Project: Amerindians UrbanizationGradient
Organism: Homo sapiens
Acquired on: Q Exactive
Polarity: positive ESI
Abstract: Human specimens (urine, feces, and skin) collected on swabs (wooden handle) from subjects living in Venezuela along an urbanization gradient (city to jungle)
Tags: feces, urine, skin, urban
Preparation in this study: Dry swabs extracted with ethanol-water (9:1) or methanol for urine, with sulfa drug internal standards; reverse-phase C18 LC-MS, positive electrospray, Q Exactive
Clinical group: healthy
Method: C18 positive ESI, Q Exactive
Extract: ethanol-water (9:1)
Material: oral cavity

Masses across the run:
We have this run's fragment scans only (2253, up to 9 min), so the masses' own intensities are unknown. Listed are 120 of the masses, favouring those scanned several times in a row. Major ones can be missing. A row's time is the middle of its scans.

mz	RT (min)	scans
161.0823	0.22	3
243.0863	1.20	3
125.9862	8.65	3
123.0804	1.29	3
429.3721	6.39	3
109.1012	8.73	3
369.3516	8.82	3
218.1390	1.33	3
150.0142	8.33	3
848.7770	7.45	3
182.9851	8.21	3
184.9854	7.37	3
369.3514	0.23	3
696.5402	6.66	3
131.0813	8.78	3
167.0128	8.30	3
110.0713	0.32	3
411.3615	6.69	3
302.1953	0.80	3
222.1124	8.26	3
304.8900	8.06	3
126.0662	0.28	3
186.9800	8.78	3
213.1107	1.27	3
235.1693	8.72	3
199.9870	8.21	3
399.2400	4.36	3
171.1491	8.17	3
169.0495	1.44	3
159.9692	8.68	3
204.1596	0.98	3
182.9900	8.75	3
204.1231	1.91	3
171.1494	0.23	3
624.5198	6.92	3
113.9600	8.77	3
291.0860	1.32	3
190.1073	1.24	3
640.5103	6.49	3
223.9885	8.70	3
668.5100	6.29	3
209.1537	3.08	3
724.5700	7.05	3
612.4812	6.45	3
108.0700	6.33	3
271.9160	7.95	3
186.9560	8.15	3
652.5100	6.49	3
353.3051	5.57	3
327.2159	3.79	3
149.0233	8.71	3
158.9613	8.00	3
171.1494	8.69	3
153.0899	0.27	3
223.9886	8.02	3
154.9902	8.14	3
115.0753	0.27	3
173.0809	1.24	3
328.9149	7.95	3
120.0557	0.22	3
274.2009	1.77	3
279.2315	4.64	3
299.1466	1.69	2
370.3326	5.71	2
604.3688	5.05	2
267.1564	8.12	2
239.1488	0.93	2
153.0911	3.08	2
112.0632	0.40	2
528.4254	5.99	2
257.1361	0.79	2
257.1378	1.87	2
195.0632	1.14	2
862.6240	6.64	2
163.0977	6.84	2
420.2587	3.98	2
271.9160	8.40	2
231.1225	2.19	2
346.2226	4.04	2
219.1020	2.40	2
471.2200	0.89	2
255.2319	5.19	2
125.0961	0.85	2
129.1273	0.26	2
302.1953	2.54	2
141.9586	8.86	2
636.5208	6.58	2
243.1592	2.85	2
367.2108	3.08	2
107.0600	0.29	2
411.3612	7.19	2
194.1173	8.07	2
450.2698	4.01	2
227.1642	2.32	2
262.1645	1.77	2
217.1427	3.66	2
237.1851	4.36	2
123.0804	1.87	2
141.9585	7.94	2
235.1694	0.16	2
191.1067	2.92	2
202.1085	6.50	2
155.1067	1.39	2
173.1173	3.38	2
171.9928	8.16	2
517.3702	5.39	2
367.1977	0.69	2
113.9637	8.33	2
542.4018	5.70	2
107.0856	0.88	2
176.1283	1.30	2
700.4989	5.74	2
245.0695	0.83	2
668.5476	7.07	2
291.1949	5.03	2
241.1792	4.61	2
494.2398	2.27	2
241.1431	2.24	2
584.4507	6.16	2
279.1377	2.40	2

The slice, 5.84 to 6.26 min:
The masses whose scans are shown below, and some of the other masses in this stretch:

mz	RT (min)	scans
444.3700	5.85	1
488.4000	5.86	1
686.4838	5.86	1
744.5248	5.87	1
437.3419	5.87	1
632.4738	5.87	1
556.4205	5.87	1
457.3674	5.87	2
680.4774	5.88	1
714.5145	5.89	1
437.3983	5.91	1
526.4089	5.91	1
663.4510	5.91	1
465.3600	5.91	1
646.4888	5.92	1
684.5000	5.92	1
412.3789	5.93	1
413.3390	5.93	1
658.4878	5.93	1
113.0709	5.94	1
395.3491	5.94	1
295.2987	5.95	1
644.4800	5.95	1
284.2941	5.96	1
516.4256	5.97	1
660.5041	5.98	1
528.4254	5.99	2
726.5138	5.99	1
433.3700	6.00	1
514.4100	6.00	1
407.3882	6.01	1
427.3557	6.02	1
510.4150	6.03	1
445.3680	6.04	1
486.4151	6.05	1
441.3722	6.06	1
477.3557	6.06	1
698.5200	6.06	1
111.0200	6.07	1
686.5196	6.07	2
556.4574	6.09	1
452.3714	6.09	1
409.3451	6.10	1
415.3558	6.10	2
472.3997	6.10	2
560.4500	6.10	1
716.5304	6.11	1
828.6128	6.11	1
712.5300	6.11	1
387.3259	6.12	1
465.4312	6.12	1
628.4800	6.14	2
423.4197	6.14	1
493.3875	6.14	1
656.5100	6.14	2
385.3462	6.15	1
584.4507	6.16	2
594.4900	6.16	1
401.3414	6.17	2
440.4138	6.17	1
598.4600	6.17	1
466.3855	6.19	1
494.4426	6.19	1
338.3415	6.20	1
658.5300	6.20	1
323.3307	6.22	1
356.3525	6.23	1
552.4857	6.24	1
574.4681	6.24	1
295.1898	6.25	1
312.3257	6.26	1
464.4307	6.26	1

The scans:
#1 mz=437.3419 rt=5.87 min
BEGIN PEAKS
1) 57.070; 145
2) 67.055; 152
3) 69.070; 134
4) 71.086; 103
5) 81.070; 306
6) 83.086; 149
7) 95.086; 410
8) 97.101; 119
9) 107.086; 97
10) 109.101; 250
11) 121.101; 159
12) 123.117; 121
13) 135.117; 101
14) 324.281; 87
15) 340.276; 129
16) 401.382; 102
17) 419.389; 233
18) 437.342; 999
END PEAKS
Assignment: Composition C30H45O2+; not identified further.
Peaks:
- 57.070 C4H9+
- 67.055 C5H7+
- 69.070 C5H9+
- 71.086 C5H11+
- 81.070 C6H9+
- 83.086 C6H11+
- 95.086 C7H11+
- 97.101 C7H13+
- 107.086 C8H11+
- 109.101 C8H13+
- 123.117 C9H15+
- 135.117 C10H15+
- 324.281 C24H36+•
- 340.276 C24H36O+•
- 437.342 C30H45O2+ (precursor)

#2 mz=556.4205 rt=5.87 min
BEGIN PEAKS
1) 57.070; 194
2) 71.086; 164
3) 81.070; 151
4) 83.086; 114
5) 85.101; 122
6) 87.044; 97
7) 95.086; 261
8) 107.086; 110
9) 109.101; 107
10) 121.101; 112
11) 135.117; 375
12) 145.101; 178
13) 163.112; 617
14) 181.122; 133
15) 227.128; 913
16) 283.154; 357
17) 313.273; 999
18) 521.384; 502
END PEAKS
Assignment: Likely formula C31H54O7 ([M+NH4]+, ion C31H58NO7+). Class: Glycerolipids.
Peaks:
- 57.070 C4H9+
- 71.086 C5H11+
- 81.070 C6H9+
- 83.086 C6H11+
- 85.101 C6H13+
- 87.044 C4H7O2+
- 95.086 C7H11+
- 107.086 C8H11+
- 109.101 C8H13+
- 135.117 C10H15+
- 145.101 C11H13+
- 163.112 C11H15O+
- 181.122 C11H17O2+
- 227.128 C12H19O4+
- 283.154 C15H23O5+
- 313.273 C19H37O3+
- 521.384 C31H53O6+ (loss of H2O + NH3)

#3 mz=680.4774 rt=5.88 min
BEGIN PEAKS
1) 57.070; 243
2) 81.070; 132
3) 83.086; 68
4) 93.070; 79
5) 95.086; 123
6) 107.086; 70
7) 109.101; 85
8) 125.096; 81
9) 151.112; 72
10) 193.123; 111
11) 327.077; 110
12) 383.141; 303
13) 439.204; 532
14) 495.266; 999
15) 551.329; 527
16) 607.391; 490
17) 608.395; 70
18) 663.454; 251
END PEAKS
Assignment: Likely Tris(2,4-di-tert-butylphenyl)phosphate, CC(C)(C)c1ccc(OP(=O)(Oc2ccc(C(C)(C)C)cc2C(C)(C)C)Oc2ccc(C(C)(C)C)cc2C(C)(C)C)c(C(C)(C)C)c1 (C42H63O4P, [M+NH4]+). Class: Organic phosphoric acids and derivatives.
Candidates for C42H63O4P [M+NH4]+, with the chance of each:
- Tris(2,4-di-tert-butylphenyl)phosphate, CC(C)(C)c1ccc(OP(=O)(Oc2ccc(C(C)(C)C)cc2C(C)(C)C)Oc2ccc(C(C)(C)C)cc2C(C)(C)C)c(C(C)(C)C)c1, p=0.80
- not listed, p=0.20
Peaks:
- 57.070 C4H9+ from *C(C)(C)C
- 81.070 C6H9+
- 83.086 C6H11+
- 93.070 C7H9+
- 95.086 C7H11+
- 107.086 C8H11+
- 109.101 C8H13+
- 151.112 C10H15O+
- 327.077 C18H16O4P+
- 383.141 C22H24O4P+
- 439.204 C26H32O4P+
- 495.266 C30H40O4P+
- 551.329 C34H48O4P+
- 607.391 C38H56O4P+ (loss of C4H11N)
- 663.454 C42H64O4P+ (loss of NH3)

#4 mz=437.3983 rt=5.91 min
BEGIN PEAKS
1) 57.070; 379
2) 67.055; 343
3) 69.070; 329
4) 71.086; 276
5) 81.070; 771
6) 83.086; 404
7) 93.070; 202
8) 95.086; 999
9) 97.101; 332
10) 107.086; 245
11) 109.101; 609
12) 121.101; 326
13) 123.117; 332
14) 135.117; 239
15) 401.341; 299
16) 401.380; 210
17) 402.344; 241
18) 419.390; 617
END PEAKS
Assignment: Composition C28H53O3+; not identified further.
Peaks:
- 57.070 C4H9+
- 67.055 C5H7+
- 69.070 C5H9+
- 71.086 C5H11+
- 81.070 C6H9+
- 83.086 C6H11+
- 93.070 C7H9+
- 95.086 C7H11+
- 97.101 C7H13+
- 107.086 C8H11+
- 109.101 C8H13+
- 123.117 C9H15+
- 135.117 C10H15+
- 401.380 C28H49O+ (loss of 2 H2O)
- 419.390 C28H51O2+ (loss of H2O)

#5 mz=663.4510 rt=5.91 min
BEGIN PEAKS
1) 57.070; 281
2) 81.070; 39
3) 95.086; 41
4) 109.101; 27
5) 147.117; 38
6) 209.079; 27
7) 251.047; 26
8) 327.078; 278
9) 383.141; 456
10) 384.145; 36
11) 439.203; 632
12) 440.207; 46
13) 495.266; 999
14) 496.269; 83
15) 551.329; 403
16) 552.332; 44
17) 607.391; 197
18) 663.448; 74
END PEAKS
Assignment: Comes out with scan 3, and together they fit one molecule, C42H63O4P, as [M+NH4]+ there and [M+H]+ here. That would make the ion C42H64O4P+.
Peaks:
- 57.070 C4H9+
- 95.086 C7H11+
- 327.078 C18H16O4P+
- 383.141 C22H24O4P+
- 439.203 C26H32O4P+
- 495.266 C30H40O4P+
- 551.329 C34H48O4P+
- 607.391 C38H56O4P+ (loss of C4H8)
- 663.448 C42H64O4P+ (precursor)

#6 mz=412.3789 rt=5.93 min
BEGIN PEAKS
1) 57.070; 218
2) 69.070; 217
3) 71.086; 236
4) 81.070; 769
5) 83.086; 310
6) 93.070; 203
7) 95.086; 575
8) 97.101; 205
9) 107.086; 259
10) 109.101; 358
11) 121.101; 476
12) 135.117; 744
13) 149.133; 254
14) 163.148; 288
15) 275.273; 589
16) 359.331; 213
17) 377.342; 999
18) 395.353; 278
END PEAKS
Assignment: Formula C25H49NO3 ([M+H]+), rings plus double bonds: 2. No structure assigned.
Peaks:
- 57.070 C4H9+
- 69.070 C5H9+
- 71.086 C5H11+
- 81.070 C6H9+
- 83.086 C6H11+
- 93.070 C7H9+
- 95.086 C7H11+
- 97.101 C7H13+
- 107.086 C8H11+
- 109.101 C8H13+
- 135.117 C10H15+
- 149.133 C11H17+
- 163.148 C12H19+
- 359.331 C25H43O+ (loss of 2 H2O + NH3)
- 377.342 C25H45O2+ (loss of H2O + NH3)
- 395.353 C25H47O3+ (loss of NH3)

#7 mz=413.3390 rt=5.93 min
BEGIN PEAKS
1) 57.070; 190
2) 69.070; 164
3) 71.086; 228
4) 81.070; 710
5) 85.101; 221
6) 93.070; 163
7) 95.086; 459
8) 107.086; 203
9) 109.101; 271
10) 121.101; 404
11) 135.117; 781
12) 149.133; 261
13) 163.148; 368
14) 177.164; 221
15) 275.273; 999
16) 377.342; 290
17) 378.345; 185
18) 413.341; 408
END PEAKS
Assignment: Composition C28H45O2+; not identified further.
Peaks:
- 57.070 C4H9+
- 69.070 C5H9+
- 71.086 C5H11+
- 81.070 C6H9+
- 85.101 C6H13+
- 93.070 C7H9+
- 95.086 C7H11+
- 107.086 C8H11+
- 109.101 C8H13+
- 135.117 C10H15+
- 149.133 C11H17+
- 163.148 C12H19+
- 177.164 C13H21+
- 275.273 C20H35+
- 413.341 C28H45O2+ (precursor)

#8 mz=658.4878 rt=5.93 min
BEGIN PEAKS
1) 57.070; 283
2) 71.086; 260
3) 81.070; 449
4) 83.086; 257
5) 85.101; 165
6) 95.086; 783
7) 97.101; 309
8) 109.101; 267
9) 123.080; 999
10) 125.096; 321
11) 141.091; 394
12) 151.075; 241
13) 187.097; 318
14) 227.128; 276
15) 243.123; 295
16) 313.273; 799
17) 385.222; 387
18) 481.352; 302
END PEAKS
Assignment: Likely formula C36H64O9 ([M+NH4]+, ion C36H68NO9+).
Peaks:
- 57.070 C4H9+
- 71.086 C5H11+
- 81.070 C6H9+
- 83.086 C6H11+
- 85.101 C6H13+
- 95.086 C7H11+
- 97.101 C7H13+
- 109.101 C8H13+
- 141.091 C8H13O2+
- 151.075 C9H11O2+
- 187.097 C9H15O4+
- 227.128 C12H19O4+
- 243.123 C12H19O5+
- 313.273 C19H37O3+
- 385.222 C20H33O7+
- 481.352 C28H49O6+

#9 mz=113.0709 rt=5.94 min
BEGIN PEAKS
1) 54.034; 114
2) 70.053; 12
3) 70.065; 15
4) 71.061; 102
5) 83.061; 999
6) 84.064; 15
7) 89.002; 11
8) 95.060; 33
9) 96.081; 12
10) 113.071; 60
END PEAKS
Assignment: Composition C5H9N2O+; not identified further.
Candidates for C5H8N2O [M+H]+, with the chance of each:
- 2H-pyrimidin-1-ylmethanol, OCN1C=CC=NC1, p=0.24
- N#CCCN1COC1 (in silico), p=0.03
- not listed, p=0.73
Peaks:
- 54.034 C3H4N+ (loss of C2H5NO)
- 71.061 C3H7N2+ (loss of C2H2O)
- 83.061 C4H7N2+ (loss of CH2O)
- 113.071 C5H9N2O+ (precursor)

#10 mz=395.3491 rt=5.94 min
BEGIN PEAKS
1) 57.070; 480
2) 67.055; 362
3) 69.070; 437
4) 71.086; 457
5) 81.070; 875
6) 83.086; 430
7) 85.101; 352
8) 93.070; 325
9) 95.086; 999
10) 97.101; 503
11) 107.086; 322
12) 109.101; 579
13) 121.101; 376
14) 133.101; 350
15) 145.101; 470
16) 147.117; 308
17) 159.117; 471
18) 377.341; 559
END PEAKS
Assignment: Composition C25H47O3+; not identified further.
Peaks:
- 57.070 C4H9+
- 67.055 C5H7+
- 69.070 C5H9+
- 71.086 C5H11+
- 81.070 C6H9+
- 83.086 C6H11+
- 85.101 C6H13+
- 93.070 C7H9+
- 95.086 C7H11+
- 97.101 C7H13+
- 107.086 C8H11+
- 109.101 C8H13+
- 145.101 C11H13+
- 147.117 C11H15+
- 159.117 C12H15+
- 377.341 C25H45O2+ (loss of H2O)

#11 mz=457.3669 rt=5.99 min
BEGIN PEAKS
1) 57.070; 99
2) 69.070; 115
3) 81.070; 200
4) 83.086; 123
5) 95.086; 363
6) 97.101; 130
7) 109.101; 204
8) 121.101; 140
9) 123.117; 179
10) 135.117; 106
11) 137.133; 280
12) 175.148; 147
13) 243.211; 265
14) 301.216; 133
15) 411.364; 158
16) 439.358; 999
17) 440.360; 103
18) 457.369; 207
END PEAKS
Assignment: Composition C30H49O3+; not identified further.
Peaks:
- 57.070 C4H9+
- 69.070 C5H9+
- 81.070 C6H9+
- 83.086 C6H11+
- 95.086 C7H11+
- 97.101 C7H13+
- 109.101 C8H13+
- 123.117 C9H15+
- 135.117 C10H15+
- 137.133 C10H17+
- 175.148 C13H19+
- 243.211 C18H27+
- 301.216 C20H29O2+
- 411.364 C29H47O+ (loss of CH2O2)
- 439.358 C30H47O2+ (loss of H2O)
- 457.369 C30H49O3+ (precursor)

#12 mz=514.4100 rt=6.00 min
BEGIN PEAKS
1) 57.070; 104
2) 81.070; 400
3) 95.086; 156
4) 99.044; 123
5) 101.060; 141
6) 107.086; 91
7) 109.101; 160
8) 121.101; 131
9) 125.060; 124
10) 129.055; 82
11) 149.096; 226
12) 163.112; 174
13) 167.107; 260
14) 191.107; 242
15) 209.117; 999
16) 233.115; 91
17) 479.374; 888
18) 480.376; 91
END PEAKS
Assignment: Likely formula C29H52O6 ([M+NH4]+, ion C29H56NO6+).
Peaks:
- 57.070 C4H9+
- 81.070 C6H9+
- 95.086 C7H11+
- 99.044 C5H7O2+
- 101.060 C5H9O2+
- 107.086 C8H11+
- 109.101 C8H13+
- 125.060 C7H9O2+
- 129.055 C6H9O3+
- 149.096 C10H13O+
- 163.112 C11H15O+
- 167.107 C10H15O2+
- 191.107 C12H15O2+
- 209.117 C12H17O3+
- 479.374 C29H51O5+ (loss of H2O + NH3)

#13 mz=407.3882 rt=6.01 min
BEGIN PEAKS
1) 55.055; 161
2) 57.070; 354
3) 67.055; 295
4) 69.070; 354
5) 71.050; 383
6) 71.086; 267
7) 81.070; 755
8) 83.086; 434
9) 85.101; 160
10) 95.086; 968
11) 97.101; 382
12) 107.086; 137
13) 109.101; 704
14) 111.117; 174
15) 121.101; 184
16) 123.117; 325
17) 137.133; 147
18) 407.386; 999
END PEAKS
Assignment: Composition C27H51O2+; not identified further.
Peaks:
- 55.055 C4H7+
- 57.070 C4H9+
- 67.055 C5H7+
- 69.070 C5H9+
- 71.050 C4H7O+
- 71.086 C5H11+
- 81.070 C6H9+
- 83.086 C6H11+
- 85.101 C6H13+
- 95.086 C7H11+
- 97.101 C7H13+
- 107.086 C8H11+
- 109.101 C8H13+
- 111.117 C8H15+
- 123.117 C9H15+
- 137.133 C10H17+
- 407.386 C27H51O2+ (precursor)

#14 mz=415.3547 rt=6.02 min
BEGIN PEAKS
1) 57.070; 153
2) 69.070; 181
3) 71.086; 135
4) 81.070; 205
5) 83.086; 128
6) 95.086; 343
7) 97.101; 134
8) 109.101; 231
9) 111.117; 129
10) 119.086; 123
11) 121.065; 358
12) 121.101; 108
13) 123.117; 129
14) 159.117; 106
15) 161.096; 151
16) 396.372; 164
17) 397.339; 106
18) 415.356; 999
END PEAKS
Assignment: Composition C28H47O2+; not identified further. Class: Steroids and steroid derivatives.
Peaks:
- 57.070 C4H9+
- 69.070 C5H9+
- 71.086 C5H11+
- 81.070 C6H9+
- 83.086 C6H11+
- 95.086 C7H11+
- 97.101 C7H13+
- 109.101 C8H13+
- 111.117 C8H15+
- 119.086 C9H11+
- 121.065 C8H9O+
- 123.117 C9H15+
- 159.117 C12H15+
- 161.096 C11H13O+
- 415.356 C28H47O2+ (precursor)

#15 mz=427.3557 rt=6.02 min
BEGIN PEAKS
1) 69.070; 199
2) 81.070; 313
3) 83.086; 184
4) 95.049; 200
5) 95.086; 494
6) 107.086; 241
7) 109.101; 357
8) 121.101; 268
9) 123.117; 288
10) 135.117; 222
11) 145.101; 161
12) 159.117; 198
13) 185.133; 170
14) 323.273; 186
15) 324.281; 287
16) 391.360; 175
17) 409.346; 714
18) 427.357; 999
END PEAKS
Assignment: Composition C29H47O2+; not identified further.
Peaks:
- 69.070 C5H9+
- 81.070 C6H9+
- 83.086 C6H11+
- 95.049 C6H7O+
- 95.086 C7H11+
- 107.086 C8H11+
- 109.101 C8H13+
- 123.117 C9H15+
- 135.117 C10H15+
- 145.101 C11H13+
- 159.117 C12H15+
- 185.133 C14H17+
- 323.273 C24H35+
- 324.281 C24H36+•
- 409.346 C29H45O+ (loss of H2O)
- 427.357 C29H47O2+ (precursor)

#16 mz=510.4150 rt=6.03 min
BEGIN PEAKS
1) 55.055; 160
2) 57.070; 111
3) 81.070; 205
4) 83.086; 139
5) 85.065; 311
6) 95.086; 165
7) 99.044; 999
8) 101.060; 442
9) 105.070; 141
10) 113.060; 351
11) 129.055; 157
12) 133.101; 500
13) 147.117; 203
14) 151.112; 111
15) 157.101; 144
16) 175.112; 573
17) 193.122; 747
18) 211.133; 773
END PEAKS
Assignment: Composition C30H56NO5+; not identified further.
Peaks:
- 55.055 C4H7+
- 57.070 C4H9+
- 81.070 C6H9+
- 83.086 C6H11+
- 85.065 C5H9O+
- 95.086 C7H11+
- 99.044 C5H7O2+
- 101.060 C5H9O2+
- 105.070 C8H9+
- 113.060 C6H9O2+
- 129.055 C6H9O3+
- 147.117 C11H15+
- 151.112 C10H15O+
- 157.101 C12H13+
- 175.112 C12H15O+
- 193.122 C12H17O2+
- 211.133 C12H19O3+

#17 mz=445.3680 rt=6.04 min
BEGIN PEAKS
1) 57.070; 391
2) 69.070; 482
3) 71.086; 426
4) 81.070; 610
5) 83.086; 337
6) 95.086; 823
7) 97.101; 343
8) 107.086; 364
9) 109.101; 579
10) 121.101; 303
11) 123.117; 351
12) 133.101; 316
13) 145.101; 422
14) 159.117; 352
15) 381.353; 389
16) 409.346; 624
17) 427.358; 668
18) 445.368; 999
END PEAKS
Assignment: Level 3: related to the [M+H-H2O]+ ion of cholestan-6-oxo-3,5-diol (LMST01010126), CC(C)CCCC(C)C1CCC2C3CC(=O)C4(O)CC(O)CCC4(C)C3CCC12C, with +C2H4O (+44.0262 Da). That gives C29H49O3+. The formula is firmer than the structure.
Peaks:
- 57.070 C4H9+
- 69.070 C5H9+
- 71.086 C5H11+
- 81.070 C6H9+
- 83.086 C6H11+
- 95.086 C7H11+
- 97.101 C7H13+
- 107.086 C8H11+
- 109.101 C8H13+
- 123.117 C9H15+
- 145.101 C11H13+
- 159.117 C12H15+
- 409.346 C29H45O+ (loss of 2 H2O)
- 427.358 C29H47O2+ (loss of H2O)
- 445.368 C29H49O3+ (precursor)

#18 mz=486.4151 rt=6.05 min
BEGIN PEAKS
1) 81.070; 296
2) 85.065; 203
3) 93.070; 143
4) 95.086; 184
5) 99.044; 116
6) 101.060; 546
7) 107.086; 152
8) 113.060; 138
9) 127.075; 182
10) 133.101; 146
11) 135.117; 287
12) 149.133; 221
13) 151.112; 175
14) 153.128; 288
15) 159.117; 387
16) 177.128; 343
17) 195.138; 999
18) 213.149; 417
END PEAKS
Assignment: Likely formula C28H52O5 ([M+NH4]+, ion C28H56NO5+).
Peaks:
- 81.070 C6H9+
- 85.065 C5H9O+
- 93.070 C7H9+
- 95.086 C7H11+
- 99.044 C5H7O2+
- 101.060 C5H9O2+
- 107.086 C8H11+
- 113.060 C6H9O2+
- 127.075 C7H11O2+
- 135.117 C10H15+
- 149.133 C11H17+
- 151.112 C10H15O+
- 153.128 C10H17O+
- 159.117 C12H15+
- 177.128 C12H17O+
- 195.138 C12H19O2+
- 213.149 C12H21O3+

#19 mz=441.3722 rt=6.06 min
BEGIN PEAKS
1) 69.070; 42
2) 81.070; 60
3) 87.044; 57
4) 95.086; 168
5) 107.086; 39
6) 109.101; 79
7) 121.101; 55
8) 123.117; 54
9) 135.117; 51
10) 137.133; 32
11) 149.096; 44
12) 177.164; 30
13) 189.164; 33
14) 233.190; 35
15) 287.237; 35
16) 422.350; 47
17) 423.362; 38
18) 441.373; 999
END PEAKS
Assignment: Likely formula C30H48O2 ([M+H]+, ion C30H49O2+).
Candidates for C30H48O2 [M+H]+, with the chance of each:
- allobetulone, CC1(C)CCC23CCC4(C)C(CCC5C6(C)CCC(=O)C(C)(C)C6CCC54C)C2C1OC3, p=0.08
- Canophyllal, CC1C(=O)CCC2C1(C)CCC1C2(C)CCC2(C)C3CC(C)(C)CCC3(C=O)CCC12C, p=0.06
- not listed, p=0.86
Peaks:
- 69.070 C5H9+
- 81.070 C6H9+
- 87.044 C4H7O2+
- 95.086 C7H11+
- 107.086 C8H11+
- 109.101 C8H13+
- 123.117 C9H15+
- 135.117 C10H15+
- 137.133 C10H17+
- 149.096 C10H13O+
- 177.164 C13H21+
- 189.164 C14H21+
- 233.190 C16H25O+
- 287.237 C20H31O+
- 423.362 C30H47O+ (loss of H2O)
- 441.373 C30H49O2+ (precursor)

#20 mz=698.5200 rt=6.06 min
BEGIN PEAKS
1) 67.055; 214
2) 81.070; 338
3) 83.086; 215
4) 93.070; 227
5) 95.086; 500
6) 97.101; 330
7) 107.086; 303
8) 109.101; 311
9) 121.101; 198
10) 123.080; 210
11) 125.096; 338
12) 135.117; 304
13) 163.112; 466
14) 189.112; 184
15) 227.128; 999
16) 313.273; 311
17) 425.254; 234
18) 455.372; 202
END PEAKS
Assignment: Likely formula C39H68O9 ([M+NH4]+, ion C39H72NO9+).
Peaks:
- 67.055 C5H7+
- 81.070 C6H9+
- 83.086 C6H11+
- 93.070 C7H9+
- 95.086 C7H11+
- 97.101 C7H13+
- 107.086 C8H11+
- 109.101 C8H13+
- 135.117 C10H15+
- 163.112 C11H15O+
- 189.112 C9H17O4+
- 227.128 C12H19O4+
- 313.273 C19H37O3+
- 425.254 C23H37O7+
- 455.372 C27H51O5+

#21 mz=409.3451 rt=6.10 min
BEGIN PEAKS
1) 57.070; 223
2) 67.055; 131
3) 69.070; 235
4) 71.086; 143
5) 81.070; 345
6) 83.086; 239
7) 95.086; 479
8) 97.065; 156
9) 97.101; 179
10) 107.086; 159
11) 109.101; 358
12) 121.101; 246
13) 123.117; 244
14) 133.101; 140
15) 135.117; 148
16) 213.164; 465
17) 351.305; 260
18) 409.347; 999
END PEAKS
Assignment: Composition C29H45O+; not identified further. Class: Steroids and steroid derivatives.
Peaks:
- 57.070 C4H9+
- 67.055 C5H7+
- 69.070 C5H9+
- 71.086 C5H11+
- 81.070 C6H9+
- 83.086 C6H11+
- 95.086 C7H11+
- 97.065 C6H9O+
- 97.101 C7H13+
- 107.086 C8H11+
- 109.101 C8H13+
- 123.117 C9H15+
- 135.117 C10H15+
- 213.164 C16H21+
- 351.305 C26H39+ (loss of C3H6O)
- 409.347 C29H45O+ (precursor)

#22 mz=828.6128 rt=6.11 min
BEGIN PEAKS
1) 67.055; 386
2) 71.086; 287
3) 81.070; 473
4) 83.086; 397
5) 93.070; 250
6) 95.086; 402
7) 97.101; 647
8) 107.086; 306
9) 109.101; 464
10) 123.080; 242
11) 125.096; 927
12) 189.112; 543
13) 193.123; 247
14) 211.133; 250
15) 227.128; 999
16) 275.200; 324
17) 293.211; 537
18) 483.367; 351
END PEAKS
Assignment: Low-mass fragments fit 109.101 C8H13+, 107.086 C8H11+, 97.101 C7H13+, 95.086 C7H11+, 93.070 C7H9+, 83.086 C6H11+, 81.070 C6H9+, 71.086 C5H11+, 67.055 C5H7+. Formula: undetermined. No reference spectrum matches.

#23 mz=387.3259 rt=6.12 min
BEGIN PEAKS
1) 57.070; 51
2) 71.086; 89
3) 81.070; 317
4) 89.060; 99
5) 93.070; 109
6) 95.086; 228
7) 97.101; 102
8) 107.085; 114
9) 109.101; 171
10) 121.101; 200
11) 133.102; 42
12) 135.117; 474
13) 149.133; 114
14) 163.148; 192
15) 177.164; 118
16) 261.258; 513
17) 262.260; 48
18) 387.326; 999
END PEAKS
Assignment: Tentative composition C26H43O2+.
Peaks:
- 57.070 C4H9+
- 71.086 C5H11+
- 81.070 C6H9+
- 93.070 C7H9+
- 95.086 C7H11+
- 97.101 C7H13+
- 107.085 C8H11+
- 109.101 C8H13+
- 135.117 C10H15+
- 149.133 C11H17+
- 163.148 C12H19+
- 177.164 C13H21+
- 261.258 C19H33+
- 387.326 C26H43O2+ (precursor)

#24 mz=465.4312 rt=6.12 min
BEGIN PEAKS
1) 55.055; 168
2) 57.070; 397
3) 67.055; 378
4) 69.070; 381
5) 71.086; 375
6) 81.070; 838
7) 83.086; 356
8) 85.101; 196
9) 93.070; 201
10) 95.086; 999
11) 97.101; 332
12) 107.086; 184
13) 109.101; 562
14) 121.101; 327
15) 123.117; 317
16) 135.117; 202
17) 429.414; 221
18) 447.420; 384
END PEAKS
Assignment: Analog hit: MG 22:0 | [M+H-H2O]+ | delta +68.0626 | +C5H8. That gives C30H57O3+. The formula is firmer than the structure.
Peaks:
- 55.055 C4H7+
- 57.070 C4H9+
- 67.055 C5H7+
- 69.070 C5H9+
- 71.086 C5H11+
- 81.070 C6H9+
- 83.086 C6H11+
- 85.101 C6H13+
- 93.070 C7H9+
- 95.086 C7H11+
- 97.101 C7H13+
- 107.086 C8H11+
- 109.101 C8H13+
- 123.117 C9H15+
- 135.117 C10H15+

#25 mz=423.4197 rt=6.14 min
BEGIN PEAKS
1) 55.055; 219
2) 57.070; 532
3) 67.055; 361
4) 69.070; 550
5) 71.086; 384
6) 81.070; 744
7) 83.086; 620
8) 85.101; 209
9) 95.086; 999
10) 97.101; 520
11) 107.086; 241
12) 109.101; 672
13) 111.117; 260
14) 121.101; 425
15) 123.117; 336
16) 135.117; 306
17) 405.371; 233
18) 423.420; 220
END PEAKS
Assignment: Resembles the [M+H]+ spectrum of FA 22:1 (m/z 339.3258); the precursor differs by +C6H12. That gives C28H54O2 ([M+H]+). Suggests C6H12 more (longer chain).
Peaks:
- 55.055 C4H7+
- 57.070 C4H9+
- 67.055 C5H7+
- 69.070 C5H9+
- 71.086 C5H11+
- 81.070 C6H9+
- 83.086 C6H11+
- 85.101 C6H13+
- 95.086 C7H11+
- 97.101 C7H13+
- 107.086 C8H11+
- 109.101 C8H13+
- 111.117 C8H15+
- 123.117 C9H15+
- 135.117 C10H15+
- 423.420 C28H55O2+ (precursor)

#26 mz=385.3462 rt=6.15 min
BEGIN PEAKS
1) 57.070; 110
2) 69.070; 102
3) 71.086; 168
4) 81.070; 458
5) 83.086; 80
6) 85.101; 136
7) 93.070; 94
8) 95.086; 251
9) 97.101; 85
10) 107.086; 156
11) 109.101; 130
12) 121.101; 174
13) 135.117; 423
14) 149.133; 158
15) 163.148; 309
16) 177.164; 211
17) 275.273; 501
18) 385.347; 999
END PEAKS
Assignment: Composition C27H45O+; not identified further.
Peaks:
- 57.070 C4H9+
- 69.070 C5H9+
- 71.086 C5H11+
- 81.070 C6H9+
- 83.086 C6H11+
- 85.101 C6H13+
- 93.070 C7H9+
- 95.086 C7H11+
- 97.101 C7H13+
- 107.086 C8H11+
- 109.101 C8H13+
- 135.117 C10H15+
- 149.133 C11H17+
- 163.148 C12H19+
- 177.164 C13H21+
- 275.273 C20H35+
- 385.347 C27H45O+ (precursor)

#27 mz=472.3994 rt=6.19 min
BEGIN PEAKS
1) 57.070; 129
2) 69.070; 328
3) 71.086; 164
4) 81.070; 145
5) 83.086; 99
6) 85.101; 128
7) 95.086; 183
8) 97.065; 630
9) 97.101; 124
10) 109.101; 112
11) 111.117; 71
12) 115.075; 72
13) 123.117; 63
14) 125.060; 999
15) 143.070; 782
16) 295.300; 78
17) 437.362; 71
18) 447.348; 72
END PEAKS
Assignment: Likely formula C27H50O5 ([M+NH4]+, ion C27H54NO5+).
Peaks:
- 57.070 C4H9+
- 69.070 C5H9+
- 71.086 C5H11+
- 81.070 C6H9+
- 83.086 C6H11+
- 85.101 C6H13+
- 95.086 C7H11+
- 97.065 C6H9O+
- 97.101 C7H13+
- 109.101 C8H13+
- 111.117 C8H15+
- 115.075 C6H11O2+
- 123.117 C9H15+
- 125.060 C7H9O2+
- 143.070 C7H11O3+
- 295.300 C20H39O+
- 437.362 C27H49O4+ (loss of H2O + NH3)

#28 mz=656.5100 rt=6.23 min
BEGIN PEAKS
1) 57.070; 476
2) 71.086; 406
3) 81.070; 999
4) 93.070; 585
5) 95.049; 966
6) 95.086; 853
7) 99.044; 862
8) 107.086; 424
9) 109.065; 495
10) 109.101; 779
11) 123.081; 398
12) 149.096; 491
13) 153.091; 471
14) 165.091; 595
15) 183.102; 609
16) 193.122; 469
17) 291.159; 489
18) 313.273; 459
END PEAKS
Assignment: Likely formula C37H66O8 ([M+NH4]+, ion C37H70NO8+).
Peaks:
- 57.070 C4H9+
- 71.086 C5H11+
- 81.070 C6H9+
- 93.070 C7H9+
- 95.049 C6H7O+
- 95.086 C7H11+
- 99.044 C5H7O2+
- 107.086 C8H11+
- 109.065 C7H9O+
- 109.101 C8H13+
- 149.096 C10H13O+
- 153.091 C9H13O2+
- 165.091 C10H13O2+
- 183.102 C10H15O3+
- 193.122 C12H17O2+
- 291.159 C17H23O4+
- 313.273 C19H37O3+

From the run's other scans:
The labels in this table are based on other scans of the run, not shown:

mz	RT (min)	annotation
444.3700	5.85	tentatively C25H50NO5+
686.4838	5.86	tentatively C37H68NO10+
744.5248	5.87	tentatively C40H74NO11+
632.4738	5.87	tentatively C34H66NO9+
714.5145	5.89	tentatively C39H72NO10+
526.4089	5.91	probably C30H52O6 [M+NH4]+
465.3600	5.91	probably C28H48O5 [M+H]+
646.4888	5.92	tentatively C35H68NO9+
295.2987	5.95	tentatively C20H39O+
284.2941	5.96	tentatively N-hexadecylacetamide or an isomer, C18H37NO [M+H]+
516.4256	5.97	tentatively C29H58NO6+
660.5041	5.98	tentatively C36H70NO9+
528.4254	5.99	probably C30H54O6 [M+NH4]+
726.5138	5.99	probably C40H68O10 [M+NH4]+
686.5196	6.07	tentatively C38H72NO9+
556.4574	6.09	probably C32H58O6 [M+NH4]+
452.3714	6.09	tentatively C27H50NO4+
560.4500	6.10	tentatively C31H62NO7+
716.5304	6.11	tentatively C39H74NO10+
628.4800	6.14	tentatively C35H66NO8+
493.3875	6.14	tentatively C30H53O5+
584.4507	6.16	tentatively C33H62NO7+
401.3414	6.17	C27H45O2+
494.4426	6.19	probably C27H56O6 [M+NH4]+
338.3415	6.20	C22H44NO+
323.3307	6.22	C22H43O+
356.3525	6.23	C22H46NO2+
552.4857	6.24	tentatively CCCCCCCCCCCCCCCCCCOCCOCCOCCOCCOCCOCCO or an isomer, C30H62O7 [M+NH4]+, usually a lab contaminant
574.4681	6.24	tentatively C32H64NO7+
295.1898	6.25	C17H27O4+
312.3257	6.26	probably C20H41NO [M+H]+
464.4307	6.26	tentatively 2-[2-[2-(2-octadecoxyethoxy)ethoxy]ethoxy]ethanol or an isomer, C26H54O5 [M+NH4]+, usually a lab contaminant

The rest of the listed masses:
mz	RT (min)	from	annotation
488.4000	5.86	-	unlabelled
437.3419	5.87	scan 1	C30H45O2+
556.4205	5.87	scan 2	probably C31H54O7 [M+NH4]+
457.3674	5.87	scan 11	C30H49O3+
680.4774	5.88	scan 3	likely Tris(2,4-di-tert-butylphenyl)phosphate, C42H63O4P [M+NH4]+, usually a lab contaminant
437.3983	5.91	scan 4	C28H53O3+
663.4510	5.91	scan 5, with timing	probably [M+H]+ of the molecule that gives 680.4774 (likely Tris(2,4-di-tert-butylphenyl)phosphate), usually a lab contaminant
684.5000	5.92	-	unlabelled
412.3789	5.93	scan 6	probably C25H49NO3 [M+H]+
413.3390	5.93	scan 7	C28H45O2+
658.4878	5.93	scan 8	probably C36H64O9 [M+NH4]+
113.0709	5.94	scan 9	C5H9N2O+
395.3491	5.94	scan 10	C25H47O3+
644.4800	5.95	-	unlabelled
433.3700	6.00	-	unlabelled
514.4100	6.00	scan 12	probably C29H52O6 [M+NH4]+
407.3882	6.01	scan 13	C27H51O2+
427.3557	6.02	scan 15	C29H47O2+
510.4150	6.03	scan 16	C30H56NO5+
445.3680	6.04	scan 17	C29H49O3+
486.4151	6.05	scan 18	probably C28H52O5 [M+NH4]+
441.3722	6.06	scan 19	probably C30H48O2 [M+H]+
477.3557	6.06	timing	probably [M+Na]+ of the molecule that gives 472.3997 (C27H50O5)
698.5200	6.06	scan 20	probably C39H68O9 [M+NH4]+
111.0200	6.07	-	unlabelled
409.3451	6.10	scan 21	C29H45O+
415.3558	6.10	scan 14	C28H47O2+
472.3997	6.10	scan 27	probably C27H50O5 [M+NH4]+
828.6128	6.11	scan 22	unlabelled
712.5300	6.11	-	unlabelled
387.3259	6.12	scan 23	tentatively C26H43O2+
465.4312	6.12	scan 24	C30H57O3+
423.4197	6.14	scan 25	probably C28H54O2 [M+H]+
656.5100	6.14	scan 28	probably C37H66O8 [M+NH4]+
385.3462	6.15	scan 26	C27H45O+
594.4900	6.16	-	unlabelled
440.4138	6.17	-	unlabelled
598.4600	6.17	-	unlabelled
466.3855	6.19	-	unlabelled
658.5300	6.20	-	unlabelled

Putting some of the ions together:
- At 5.88 min, 2 masses probably come from one molecule, likely Tris(2,4-di-tert-butylphenyl)phosphate (C42H63O4P), usually a lab contaminant: 680.4774 [M+NH4]+ and 663.4510 [M+H]+.
- At 6.10 min, 2 masses probably come from one molecule, C27H50O5: 472.3997 [M+NH4]+ and 477.3557 [M+Na]+.